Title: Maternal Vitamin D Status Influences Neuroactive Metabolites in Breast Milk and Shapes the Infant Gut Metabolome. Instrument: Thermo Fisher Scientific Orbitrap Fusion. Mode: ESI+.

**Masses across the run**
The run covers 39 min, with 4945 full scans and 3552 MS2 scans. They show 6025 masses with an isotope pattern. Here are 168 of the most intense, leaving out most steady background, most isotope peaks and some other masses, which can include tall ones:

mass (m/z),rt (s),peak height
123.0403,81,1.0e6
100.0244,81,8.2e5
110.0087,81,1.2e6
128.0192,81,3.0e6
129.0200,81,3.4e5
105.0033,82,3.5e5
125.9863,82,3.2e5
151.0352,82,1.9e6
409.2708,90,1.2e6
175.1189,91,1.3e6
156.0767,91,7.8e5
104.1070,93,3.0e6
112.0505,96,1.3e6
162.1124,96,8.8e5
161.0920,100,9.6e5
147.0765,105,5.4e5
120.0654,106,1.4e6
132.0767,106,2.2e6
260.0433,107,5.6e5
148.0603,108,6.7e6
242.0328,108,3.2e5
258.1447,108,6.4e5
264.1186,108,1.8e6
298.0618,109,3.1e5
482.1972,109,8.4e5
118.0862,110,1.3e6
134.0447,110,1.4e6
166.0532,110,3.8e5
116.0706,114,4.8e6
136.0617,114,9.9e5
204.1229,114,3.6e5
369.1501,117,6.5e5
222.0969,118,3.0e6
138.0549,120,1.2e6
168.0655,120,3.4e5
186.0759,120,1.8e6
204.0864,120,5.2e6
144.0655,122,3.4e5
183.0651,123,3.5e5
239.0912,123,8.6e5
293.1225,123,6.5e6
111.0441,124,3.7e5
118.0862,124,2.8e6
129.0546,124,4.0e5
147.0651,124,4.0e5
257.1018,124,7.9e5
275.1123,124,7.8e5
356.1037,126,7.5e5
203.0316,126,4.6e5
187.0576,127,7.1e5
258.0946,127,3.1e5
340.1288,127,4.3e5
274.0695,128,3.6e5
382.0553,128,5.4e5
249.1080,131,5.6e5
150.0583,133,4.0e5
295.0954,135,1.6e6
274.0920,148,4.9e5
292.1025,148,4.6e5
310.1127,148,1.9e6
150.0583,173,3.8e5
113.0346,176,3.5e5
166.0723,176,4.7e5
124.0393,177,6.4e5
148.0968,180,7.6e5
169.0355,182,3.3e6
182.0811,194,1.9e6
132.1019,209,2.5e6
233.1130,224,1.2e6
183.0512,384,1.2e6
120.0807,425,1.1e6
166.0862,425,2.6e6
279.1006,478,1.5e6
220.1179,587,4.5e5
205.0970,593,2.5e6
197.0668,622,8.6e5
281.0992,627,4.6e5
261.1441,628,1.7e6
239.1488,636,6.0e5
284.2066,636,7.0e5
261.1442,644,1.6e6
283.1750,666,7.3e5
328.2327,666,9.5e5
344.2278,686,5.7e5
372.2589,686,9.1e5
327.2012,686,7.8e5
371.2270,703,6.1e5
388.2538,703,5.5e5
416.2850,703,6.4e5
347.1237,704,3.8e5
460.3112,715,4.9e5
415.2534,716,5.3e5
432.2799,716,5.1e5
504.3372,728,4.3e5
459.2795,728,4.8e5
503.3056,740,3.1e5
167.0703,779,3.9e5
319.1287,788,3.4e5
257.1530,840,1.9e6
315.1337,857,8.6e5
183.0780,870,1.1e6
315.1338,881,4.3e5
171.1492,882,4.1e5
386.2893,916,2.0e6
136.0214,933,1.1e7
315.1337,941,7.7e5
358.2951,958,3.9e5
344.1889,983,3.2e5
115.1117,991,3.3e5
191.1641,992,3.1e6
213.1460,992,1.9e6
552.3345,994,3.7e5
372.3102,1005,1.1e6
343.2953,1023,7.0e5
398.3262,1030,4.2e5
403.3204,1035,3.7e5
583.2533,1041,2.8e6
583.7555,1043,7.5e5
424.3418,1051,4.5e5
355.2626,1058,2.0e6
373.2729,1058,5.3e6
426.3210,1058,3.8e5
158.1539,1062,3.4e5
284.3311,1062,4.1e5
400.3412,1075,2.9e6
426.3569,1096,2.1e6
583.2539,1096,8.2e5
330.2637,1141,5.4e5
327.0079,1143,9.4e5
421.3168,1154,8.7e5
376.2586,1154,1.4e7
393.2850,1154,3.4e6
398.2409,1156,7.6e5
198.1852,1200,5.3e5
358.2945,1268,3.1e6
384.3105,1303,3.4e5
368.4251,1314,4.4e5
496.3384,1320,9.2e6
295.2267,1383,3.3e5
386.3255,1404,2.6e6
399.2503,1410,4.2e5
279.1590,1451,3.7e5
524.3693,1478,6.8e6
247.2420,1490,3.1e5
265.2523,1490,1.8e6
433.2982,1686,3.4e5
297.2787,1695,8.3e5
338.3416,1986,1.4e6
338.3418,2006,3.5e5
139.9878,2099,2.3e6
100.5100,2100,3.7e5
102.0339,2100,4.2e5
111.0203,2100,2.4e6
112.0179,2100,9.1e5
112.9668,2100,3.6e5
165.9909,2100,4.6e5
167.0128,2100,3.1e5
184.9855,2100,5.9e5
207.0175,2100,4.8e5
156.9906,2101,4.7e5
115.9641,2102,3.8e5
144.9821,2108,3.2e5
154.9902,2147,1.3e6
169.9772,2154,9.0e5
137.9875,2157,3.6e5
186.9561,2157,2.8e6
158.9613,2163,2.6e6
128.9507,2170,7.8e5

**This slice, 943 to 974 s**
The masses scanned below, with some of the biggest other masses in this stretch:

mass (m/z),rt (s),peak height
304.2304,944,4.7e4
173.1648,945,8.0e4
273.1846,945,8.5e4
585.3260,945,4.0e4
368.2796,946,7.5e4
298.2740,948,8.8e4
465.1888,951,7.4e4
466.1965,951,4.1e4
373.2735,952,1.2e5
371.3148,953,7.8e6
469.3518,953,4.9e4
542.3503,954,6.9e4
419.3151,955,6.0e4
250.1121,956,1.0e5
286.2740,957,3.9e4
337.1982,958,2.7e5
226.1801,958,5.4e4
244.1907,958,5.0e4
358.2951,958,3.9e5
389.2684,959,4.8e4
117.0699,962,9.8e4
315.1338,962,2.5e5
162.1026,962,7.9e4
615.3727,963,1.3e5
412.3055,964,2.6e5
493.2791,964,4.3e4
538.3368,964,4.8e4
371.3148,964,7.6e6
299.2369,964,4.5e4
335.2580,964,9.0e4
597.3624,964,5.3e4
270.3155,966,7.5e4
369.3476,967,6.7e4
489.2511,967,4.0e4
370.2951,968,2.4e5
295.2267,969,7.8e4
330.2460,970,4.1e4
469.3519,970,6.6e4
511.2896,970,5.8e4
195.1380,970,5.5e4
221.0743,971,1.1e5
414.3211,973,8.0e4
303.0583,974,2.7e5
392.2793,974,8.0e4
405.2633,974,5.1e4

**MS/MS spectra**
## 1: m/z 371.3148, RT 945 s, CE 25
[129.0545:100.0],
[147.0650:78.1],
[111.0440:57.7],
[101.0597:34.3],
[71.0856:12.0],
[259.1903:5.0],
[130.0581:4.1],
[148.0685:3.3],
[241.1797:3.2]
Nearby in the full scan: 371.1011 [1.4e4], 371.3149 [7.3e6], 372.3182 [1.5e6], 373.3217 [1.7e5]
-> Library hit: Di(2-ethylhexyl) adipate; C22H42O4; [M+H]+; C(C)C(CCCC)COC(=O)CCCCC(=O)OCC(CC)CCCC.
Peaks:
  m/z 259.1903 C14H27O4+ from *OC(=O)CCCCC(=O)OCC(CC)CCCC
  m/z 241.1797 C14H25O3+ from *C(=O)CCCCC(=O)OCC(CC)CCCC
  m/z 147.0650 C6H11O4+
  m/z 129.0545 C6H9O3+
  m/z 111.0440 C6H7O2+
  m/z 101.0597 C5H9O2+
  m/z 71.0856 C5H11+

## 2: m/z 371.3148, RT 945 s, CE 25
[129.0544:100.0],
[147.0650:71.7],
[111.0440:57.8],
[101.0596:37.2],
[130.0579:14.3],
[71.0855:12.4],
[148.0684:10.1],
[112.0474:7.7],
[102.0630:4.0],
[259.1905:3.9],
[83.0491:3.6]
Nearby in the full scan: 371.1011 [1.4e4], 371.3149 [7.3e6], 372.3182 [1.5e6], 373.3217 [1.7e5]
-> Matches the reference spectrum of Di(2-ethylhexyl) adipate. Formula C22H42O4, ion [M+H]+, structure O(CC(CC)CCCC)C(=O)CCCCC(=O)OCC(CC)CCCC.
Peaks:
  m/z 259.1905 C14H27O4+ from *OC(=O)CCCCC(=O)OCC(CC)CCCC
  m/z 147.0650 C6H11O4+
  m/z 129.0544 C6H9O3+
  m/z 111.0440 C6H7O2+
  m/z 101.0596 C5H9O2+
  m/z 83.0491 C5H7O+
  m/z 71.0855 C5H11+

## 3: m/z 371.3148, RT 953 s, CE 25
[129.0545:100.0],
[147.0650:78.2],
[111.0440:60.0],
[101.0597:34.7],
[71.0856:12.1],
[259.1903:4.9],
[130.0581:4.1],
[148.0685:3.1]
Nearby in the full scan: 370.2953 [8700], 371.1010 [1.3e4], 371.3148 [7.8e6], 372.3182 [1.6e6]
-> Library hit: Di(2-ethylhexyl) adipate; C22H42O4; [M+H]+; CCCCC(CC)COC(=O)CCCCC(=O)OCC(CC)CCCC.
Peaks:
  m/z 259.1903 C14H27O4+ from *OC(=O)CCCCC(=O)OCC(CC)CCCC
  m/z 147.0650 C6H11O4+
  m/z 129.0545 C6H9O3+
  m/z 111.0440 C6H7O2+
  m/z 101.0597 C5H9O2+
  m/z 71.0856 C5H11+

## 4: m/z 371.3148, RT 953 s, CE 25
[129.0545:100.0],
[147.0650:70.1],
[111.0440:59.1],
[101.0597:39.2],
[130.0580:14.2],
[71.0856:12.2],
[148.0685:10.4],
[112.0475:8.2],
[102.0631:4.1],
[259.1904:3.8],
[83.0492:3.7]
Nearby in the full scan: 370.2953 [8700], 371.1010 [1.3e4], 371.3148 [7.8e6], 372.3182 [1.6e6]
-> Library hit: Di(2-ethylhexyl) adipate; C22H42O4; [M+H]+; CCCCC(CC)COC(=O)CCCCC(=O)OCC(CC)CCCC.
Peaks:
  m/z 259.1904 C14H27O4+ from *OC(=O)CCCCC(=O)OCC(CC)CCCC
  m/z 147.0650 C6H11O4+
  m/z 129.0545 C6H9O3+
  m/z 111.0440 C6H7O2+
  m/z 101.0597 C5H9O2+
  m/z 83.0492 C5H7O+
  m/z 71.0856 C5H11+

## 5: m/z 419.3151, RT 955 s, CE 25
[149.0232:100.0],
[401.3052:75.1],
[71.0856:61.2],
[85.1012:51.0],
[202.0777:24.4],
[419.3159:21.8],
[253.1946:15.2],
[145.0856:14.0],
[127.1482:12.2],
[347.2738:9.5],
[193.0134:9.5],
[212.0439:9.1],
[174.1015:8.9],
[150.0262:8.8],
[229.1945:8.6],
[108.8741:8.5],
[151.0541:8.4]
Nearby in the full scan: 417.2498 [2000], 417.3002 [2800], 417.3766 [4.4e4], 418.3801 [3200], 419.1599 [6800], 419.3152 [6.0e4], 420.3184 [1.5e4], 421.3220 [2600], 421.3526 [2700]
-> Ion formula C26H43O4+; adduct and structure open. Confidence 1.00.
Peaks:
  m/z 419.3159 C26H43O4+ precursor
  m/z 401.3052 C26H41O3+
  m/z 347.2738 C26H35+
  m/z 229.1945 C17H25+
  m/z 151.0541 C12H7+
  m/z 149.0232 C8H5O3+
  m/z 145.0856 C7H13O3+
  m/z 127.1482 C9H19+
  m/z 85.1012 C6H13+
  m/z 71.0856 C5H11+

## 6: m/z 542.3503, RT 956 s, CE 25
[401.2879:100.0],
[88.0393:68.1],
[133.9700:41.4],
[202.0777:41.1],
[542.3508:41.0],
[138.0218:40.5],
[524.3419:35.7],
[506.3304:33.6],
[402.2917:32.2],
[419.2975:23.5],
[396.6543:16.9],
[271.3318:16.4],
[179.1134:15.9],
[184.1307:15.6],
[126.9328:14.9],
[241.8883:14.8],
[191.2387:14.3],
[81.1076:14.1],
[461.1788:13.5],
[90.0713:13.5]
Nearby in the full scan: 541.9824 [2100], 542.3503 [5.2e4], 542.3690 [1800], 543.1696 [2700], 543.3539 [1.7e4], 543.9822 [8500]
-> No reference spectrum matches. Ranked ion formulas (unconfirmed): C29H52NO6S+ 0.76. Top candidate: [M+H]+ of C29H51NO6S. Under C29H52NO6S+: fragment formulas: 524.3419 C29H50NO5S+, 506.3304 C29H48NO4S+, 419.2975 C26H43O2S+, 401.2879 C26H41OS+, 138.0218 C3H8NO3S+, 88.0393 C3H6NO2+. Neutral losses: 2 H2O to 506.3304.

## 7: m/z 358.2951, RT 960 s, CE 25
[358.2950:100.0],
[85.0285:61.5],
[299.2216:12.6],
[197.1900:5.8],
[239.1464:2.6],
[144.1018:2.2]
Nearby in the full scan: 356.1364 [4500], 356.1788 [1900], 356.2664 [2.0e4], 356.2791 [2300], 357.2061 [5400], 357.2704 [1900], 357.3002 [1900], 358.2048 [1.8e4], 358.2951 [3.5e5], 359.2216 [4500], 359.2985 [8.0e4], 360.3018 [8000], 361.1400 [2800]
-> CAR 13:0, C20H39NO4, [M+H]+; acylcarnitine by its class-specific fragments.
Peaks:
  m/z 358.2950 C20H40NO4+ precursor
  m/z 299.2216 C17H31O4+
  m/z 197.1900 C13H25O+
  m/z 85.0285 C4H5O2+

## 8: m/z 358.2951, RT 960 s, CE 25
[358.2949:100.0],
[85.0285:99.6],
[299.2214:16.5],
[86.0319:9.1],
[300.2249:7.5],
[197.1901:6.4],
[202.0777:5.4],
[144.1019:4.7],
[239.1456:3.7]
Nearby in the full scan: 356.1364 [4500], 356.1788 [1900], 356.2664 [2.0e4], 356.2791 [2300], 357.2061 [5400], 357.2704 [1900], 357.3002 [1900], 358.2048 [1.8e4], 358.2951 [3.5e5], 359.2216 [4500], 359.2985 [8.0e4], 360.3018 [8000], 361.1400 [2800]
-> acylcarnitine; CAR 13:0; C20H39NO4; [M+H]+.
Peaks:
  m/z 358.2949 C20H40NO4+ precursor
  m/z 299.2214 C17H31O4+
  m/z 197.1901 C13H25O+
  m/z 144.1019 C7H14NO2+
  m/z 85.0285 C4H5O2+

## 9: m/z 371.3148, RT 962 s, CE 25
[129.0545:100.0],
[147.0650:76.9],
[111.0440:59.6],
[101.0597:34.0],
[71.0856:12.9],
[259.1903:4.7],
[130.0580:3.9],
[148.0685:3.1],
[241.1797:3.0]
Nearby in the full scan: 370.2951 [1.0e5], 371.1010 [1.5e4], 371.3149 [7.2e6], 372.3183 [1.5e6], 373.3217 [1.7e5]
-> Level 2: Di(2-ethylhexyl) adipate | C22H42O4 | [M+H]+ | O(CC(CC)CCCC)C(=O)CCCCC(=O)OCC(CC)CCCC.
Peaks:
  m/z 259.1903 C14H27O4+ from *OC(=O)CCCCC(=O)OCC(CC)CCCC
  m/z 241.1797 C14H25O3+ from *C(=O)CCCCC(=O)OCC(CC)CCCC
  m/z 147.0650 C6H11O4+
  m/z 129.0545 C6H9O3+
  m/z 111.0440 C6H7O2+
  m/z 101.0597 C5H9O2+
  m/z 71.0856 C5H11+

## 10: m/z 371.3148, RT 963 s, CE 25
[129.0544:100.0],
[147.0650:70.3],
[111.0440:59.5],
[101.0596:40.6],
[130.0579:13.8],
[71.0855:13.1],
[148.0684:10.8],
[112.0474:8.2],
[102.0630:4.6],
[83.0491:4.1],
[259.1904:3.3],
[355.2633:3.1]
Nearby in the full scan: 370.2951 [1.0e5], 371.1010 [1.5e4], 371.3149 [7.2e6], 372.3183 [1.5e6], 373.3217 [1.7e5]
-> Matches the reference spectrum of Di(2-ethylhexyl) adipate. Formula C22H42O4, ion [M+H]+, structure CCCCC(CC)COC(=O)CCCCC(=O)OCC(CC)CCCC.
Peaks:
  m/z 259.1904 C14H27O4+ from *OC(=O)CCCCC(=O)OCC(CC)CCCC
  m/z 147.0650 C6H11O4+
  m/z 129.0544 C6H9O3+
  m/z 111.0440 C6H7O2+
  m/z 101.0596 C5H9O2+
  m/z 83.0491 C5H7O+
  m/z 71.0855 C5H11+

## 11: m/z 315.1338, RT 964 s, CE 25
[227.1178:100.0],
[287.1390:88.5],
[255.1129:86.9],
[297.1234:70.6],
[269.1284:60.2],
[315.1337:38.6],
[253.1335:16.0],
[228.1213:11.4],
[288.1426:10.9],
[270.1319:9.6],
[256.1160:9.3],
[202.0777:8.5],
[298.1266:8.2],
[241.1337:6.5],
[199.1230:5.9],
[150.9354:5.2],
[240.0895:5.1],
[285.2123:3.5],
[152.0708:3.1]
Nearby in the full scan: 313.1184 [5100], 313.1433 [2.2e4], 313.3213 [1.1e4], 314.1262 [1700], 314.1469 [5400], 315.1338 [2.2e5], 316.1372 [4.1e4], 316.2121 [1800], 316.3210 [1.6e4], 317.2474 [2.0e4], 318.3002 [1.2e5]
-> Likely formula C17H18N2O4 ([M+H]+, ion C17H19N2O4+). Confidence 0.98.
Peaks:
  m/z 315.1337 C17H19N2O4+ precursor
  m/z 297.1234 C17H17N2O3+
  m/z 287.1390 C16H19N2O3+
  m/z 269.1284 C16H17N2O2+
  m/z 255.1129 C15H15N2O2+
  m/z 253.1335 C16H17N2O+
  m/z 241.1337 C15H17N2O+
  m/z 227.1178 C14H15N2O+
  m/z 199.1230 C13H15N2+

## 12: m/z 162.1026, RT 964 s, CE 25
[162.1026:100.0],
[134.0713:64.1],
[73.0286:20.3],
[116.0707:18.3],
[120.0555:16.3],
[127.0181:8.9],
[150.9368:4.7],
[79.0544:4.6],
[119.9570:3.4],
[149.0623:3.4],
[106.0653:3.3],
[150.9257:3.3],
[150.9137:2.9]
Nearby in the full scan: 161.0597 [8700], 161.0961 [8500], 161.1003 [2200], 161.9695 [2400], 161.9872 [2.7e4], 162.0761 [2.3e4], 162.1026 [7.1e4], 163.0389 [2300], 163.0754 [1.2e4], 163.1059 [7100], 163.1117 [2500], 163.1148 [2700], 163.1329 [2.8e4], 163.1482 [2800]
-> Best ion formula, uncertain: C9H12N3+. Confidence 0.80.
Peaks:
  m/z 162.1026 C9H12N3+ precursor
  m/z 134.0713 C7H8N3+
  m/z 120.0555 C6H6N3+
  m/z 106.0653 C7H8N+
  m/z 79.0544 C6H7+

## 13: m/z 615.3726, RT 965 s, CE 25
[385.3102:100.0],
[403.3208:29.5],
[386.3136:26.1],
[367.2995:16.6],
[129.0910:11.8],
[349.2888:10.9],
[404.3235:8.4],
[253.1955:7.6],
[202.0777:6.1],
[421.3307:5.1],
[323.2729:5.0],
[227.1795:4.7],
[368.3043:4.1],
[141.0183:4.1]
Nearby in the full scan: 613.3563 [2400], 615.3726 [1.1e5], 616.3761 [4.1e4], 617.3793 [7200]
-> Likely formula C32H54O11 ([M+H]+, ion C32H55O11+). Confidence 0.91.
Peaks:
  m/z 421.3307 C26H45O4+
  m/z 403.3208 C26H43O3+
  m/z 385.3102 C26H41O2+
  m/z 323.2729 C24H35+
  m/z 253.1955 C19H25+
  m/z 227.1795 C17H23+
  m/z 141.0183 C6H5O4+
  m/z 129.0910 C7H13O2+

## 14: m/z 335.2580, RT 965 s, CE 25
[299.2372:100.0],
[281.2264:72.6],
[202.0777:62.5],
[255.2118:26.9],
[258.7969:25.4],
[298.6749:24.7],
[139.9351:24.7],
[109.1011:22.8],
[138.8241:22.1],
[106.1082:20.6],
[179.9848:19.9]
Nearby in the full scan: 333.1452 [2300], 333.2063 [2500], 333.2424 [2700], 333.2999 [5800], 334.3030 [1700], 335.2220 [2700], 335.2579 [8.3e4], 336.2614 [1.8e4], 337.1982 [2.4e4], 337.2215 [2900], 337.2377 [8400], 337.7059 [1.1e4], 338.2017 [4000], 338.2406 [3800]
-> Ion formula C21H35O3+; adduct and structure open.

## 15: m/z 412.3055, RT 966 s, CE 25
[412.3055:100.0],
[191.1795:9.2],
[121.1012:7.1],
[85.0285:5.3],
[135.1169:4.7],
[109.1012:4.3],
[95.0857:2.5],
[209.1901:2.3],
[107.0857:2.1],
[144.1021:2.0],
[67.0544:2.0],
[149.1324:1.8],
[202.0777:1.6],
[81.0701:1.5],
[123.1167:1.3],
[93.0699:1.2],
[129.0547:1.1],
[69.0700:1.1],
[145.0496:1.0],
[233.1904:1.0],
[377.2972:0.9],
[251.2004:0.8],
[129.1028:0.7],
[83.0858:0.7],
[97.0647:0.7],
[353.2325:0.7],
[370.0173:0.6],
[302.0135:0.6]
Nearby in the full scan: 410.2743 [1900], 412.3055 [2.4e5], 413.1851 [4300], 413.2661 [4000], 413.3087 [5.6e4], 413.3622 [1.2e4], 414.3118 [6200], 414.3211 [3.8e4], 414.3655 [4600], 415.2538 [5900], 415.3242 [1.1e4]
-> Lipid: CAR 16:2;O (C23H41NO5, [M+H]+).
Peaks:
  m/z 412.3055 C23H42NO5+ precursor
  m/z 353.2325 C20H33O5+
  m/z 251.2004 C16H27O2+
  m/z 233.1904 C16H25O+
  m/z 209.1901 C14H25O+
  m/z 191.1795 C14H23+
  m/z 149.1324 C11H17+
  m/z 145.0496 C6H9O4+
  m/z 144.1021 C7H14NO2+
  m/z 135.1169 C10H15+
  m/z 129.0547 C6H9O3+
  m/z 123.1167 C9H15+
  m/z 121.1012 C9H13+
  m/z 109.1012 C8H13+
  m/z 107.0857 C8H11+
  m/z 97.0647 C6H9O+
  m/z 95.0857 C7H11+
  m/z 93.0699 C7H9+
  m/z 85.0285 C4H5O2+
  m/z 83.0858 C6H11+
  m/z 81.0701 C6H9+
  m/z 69.0700 C5H9+
  m/z 67.0544 C5H7+

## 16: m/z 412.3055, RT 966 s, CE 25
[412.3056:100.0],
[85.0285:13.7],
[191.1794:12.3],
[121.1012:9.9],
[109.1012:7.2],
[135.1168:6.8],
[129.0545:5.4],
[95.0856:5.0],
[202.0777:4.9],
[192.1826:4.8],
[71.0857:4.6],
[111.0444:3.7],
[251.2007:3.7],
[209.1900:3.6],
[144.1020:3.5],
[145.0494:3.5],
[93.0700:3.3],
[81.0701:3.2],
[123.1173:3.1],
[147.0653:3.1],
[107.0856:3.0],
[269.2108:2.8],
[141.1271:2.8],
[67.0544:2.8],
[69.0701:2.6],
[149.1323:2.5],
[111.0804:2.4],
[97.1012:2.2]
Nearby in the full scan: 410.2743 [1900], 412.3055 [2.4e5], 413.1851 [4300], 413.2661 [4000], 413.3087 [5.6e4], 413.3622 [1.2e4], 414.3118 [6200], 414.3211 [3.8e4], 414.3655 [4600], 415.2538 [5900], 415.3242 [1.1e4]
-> Level 3: CAR 16:2;O | C23H41NO5 | [M+H]+.
Peaks:
  m/z 412.3056 C23H42NO5+ precursor
  m/z 269.2108 C16H29O3+
  m/z 251.2007 C16H27O2+
  m/z 209.1900 C14H25O+
  m/z 191.1794 C14H23+
  m/z 149.1323 C11H17+
  m/z 147.0653 C6H11O4+
  m/z 145.0494 C6H9O4+
  m/z 144.1020 C7H14NO2+
  m/z 141.1271 C9H17O+
  m/z 135.1168 C10H15+
  m/z 129.0545 C6H9O3+
  m/z 123.1173 C9H15+
  m/z 121.1012 C9H13+
  m/z 111.0804 C7H11O+
  m/z 111.0444 C6H7O2+
  m/z 109.1012 C8H13+
  m/z 107.0856 C8H11+
  m/z 97.1012 C7H13+
  m/z 95.0856 C7H11+
  m/z 93.0700 C7H9+
  m/z 85.0285 C4H5O2+
  m/z 81.0701 C6H9+
  m/z 71.0857 C5H11+
  m/z 69.0701 C5H9+
  m/z 67.0544 C5H7+

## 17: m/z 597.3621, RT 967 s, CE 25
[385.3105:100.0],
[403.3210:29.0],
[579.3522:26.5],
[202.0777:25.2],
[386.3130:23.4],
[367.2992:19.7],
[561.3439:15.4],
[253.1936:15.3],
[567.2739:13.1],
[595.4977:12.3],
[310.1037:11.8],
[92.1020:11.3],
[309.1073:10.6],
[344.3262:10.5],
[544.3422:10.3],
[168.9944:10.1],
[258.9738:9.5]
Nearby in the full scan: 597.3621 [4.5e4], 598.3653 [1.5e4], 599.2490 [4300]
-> Best ion formula, uncertain: C32H53O10+. Confidence 0.67.
Peaks:
  m/z 579.3522 C32H51O9+
  m/z 561.3439 C32H49O8+
  m/z 403.3210 C26H43O3+
  m/z 385.3105 C26H41O2+
  m/z 367.2992 C26H39O+
  m/z 310.1037 C15H18O7+•

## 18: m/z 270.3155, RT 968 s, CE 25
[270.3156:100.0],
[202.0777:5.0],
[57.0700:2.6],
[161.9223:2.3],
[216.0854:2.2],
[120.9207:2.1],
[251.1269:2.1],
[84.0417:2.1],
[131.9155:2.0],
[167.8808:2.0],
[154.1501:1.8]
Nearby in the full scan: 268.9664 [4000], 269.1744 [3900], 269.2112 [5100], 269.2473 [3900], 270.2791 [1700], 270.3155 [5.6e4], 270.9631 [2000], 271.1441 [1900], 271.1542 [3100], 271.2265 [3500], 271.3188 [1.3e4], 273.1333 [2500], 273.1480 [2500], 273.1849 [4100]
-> Best ion formula, uncertain: C18H40N+.

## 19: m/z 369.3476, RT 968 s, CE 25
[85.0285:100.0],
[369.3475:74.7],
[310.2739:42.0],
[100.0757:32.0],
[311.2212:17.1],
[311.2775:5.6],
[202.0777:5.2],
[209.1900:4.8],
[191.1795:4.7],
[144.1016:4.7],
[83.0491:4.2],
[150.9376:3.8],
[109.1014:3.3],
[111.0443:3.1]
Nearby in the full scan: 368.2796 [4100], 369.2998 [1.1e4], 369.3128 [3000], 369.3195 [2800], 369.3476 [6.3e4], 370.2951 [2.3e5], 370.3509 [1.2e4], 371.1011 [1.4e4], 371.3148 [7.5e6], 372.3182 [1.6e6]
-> Ion formula C22H45N2O2+; adduct and structure open. Confidence 0.93.
Peaks:
  m/z 369.3475 C22H45N2O2+ precursor
  m/z 310.2739 C19H36NO2+
  m/z 209.1900 C14H25O+
  m/z 191.1795 C14H23+
  m/z 144.1016 C7H14NO2+
  m/z 100.0757 C5H10NO+
  m/z 85.0285 C4H5O2+
  m/z 83.0491 C5H7O+

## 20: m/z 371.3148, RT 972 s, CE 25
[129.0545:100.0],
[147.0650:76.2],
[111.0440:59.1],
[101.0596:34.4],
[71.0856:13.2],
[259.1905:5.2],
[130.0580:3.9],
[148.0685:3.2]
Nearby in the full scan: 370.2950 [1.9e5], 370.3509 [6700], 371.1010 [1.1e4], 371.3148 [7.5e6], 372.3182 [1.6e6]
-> Level 2: Di(2-ethylhexyl) adipate | C22H42O4 | [M+H]+ | CCCCC(CC)COC(=O)CCCCC(=O)OCC(CC)CCCC.
Peaks:
  m/z 259.1905 C14H27O4+ from *OC(=O)CCCCC(=O)OCC(CC)CCCC
  m/z 147.0650 C6H11O4+
  m/z 129.0545 C6H9O3+
  m/z 111.0440 C6H7O2+
  m/z 101.0596 C5H9O2+
  m/z 71.0856 C5H11+

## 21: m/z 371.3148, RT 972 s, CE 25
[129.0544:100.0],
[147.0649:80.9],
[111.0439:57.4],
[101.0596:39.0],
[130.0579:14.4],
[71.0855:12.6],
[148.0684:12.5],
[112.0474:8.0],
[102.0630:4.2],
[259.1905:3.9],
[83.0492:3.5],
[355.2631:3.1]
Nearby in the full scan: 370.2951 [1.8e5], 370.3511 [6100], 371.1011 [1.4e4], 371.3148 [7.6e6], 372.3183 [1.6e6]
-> Formula C22H42O4, ion [M+H]+. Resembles Di(2-ethylhexyl) adipate (CCCCC(CC)COC(=O)CCCCC(=O)OCC(CC)CCCC) but not peak for peak; possibly an isomer.
Peaks:
  m/z 259.1905 C14H27O4+
  m/z 147.0649 C6H11O4+
  m/z 129.0544 C6H9O3+
  m/z 111.0439 C6H7O2+
  m/z 101.0596 C5H9O2+
  m/z 83.0492 C5H7O+
  m/z 71.0855 C5H11+

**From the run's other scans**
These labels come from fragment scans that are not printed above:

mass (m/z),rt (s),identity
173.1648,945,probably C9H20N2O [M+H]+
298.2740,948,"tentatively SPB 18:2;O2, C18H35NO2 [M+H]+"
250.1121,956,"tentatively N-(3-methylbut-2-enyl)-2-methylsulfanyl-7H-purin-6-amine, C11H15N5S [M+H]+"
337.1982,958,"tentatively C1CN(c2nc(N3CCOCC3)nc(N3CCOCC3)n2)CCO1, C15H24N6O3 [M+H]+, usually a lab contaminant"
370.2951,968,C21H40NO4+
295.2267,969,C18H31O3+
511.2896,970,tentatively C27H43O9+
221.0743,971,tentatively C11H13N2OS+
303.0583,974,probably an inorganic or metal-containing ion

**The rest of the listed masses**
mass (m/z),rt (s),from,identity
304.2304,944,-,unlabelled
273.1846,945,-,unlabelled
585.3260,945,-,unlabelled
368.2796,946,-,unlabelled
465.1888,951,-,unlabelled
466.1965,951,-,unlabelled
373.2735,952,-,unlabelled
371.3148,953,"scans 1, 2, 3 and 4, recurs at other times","putatively Di(2-ethylhexyl) adipate, C22H42O4 [M+H]+, usually a lab contaminant (perhaps background, or a peak's tail)"
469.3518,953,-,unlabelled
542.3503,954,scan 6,unlabelled
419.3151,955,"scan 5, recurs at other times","C26H43O4+ (perhaps background, or a peak's tail)"
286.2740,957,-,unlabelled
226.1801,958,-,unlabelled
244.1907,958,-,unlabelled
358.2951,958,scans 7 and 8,"CAR 13:0, C20H39NO4 [M+H]+"
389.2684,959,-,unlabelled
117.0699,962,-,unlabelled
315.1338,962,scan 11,probably C17H18N2O4 [M+H]+
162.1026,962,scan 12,tentatively C9H12N3+
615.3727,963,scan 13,probably C32H54O11 [M+H]+
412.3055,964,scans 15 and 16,"CAR 16:2;O, C23H41NO5 [M+H]+"
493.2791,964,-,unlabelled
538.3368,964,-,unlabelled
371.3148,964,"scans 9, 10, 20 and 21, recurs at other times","putatively Di(2-ethylhexyl) adipate, C22H42O4 [M+H]+, usually a lab contaminant (perhaps background, or a peak's tail)"
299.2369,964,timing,probably an in-source fragment of the molecule that gives 335.2580 (C21H35O3+)
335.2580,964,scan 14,probably C21H35O3+
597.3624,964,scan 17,tentatively C32H53O10+
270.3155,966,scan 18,tentatively C18H40N+
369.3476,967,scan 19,C22H45N2O2+
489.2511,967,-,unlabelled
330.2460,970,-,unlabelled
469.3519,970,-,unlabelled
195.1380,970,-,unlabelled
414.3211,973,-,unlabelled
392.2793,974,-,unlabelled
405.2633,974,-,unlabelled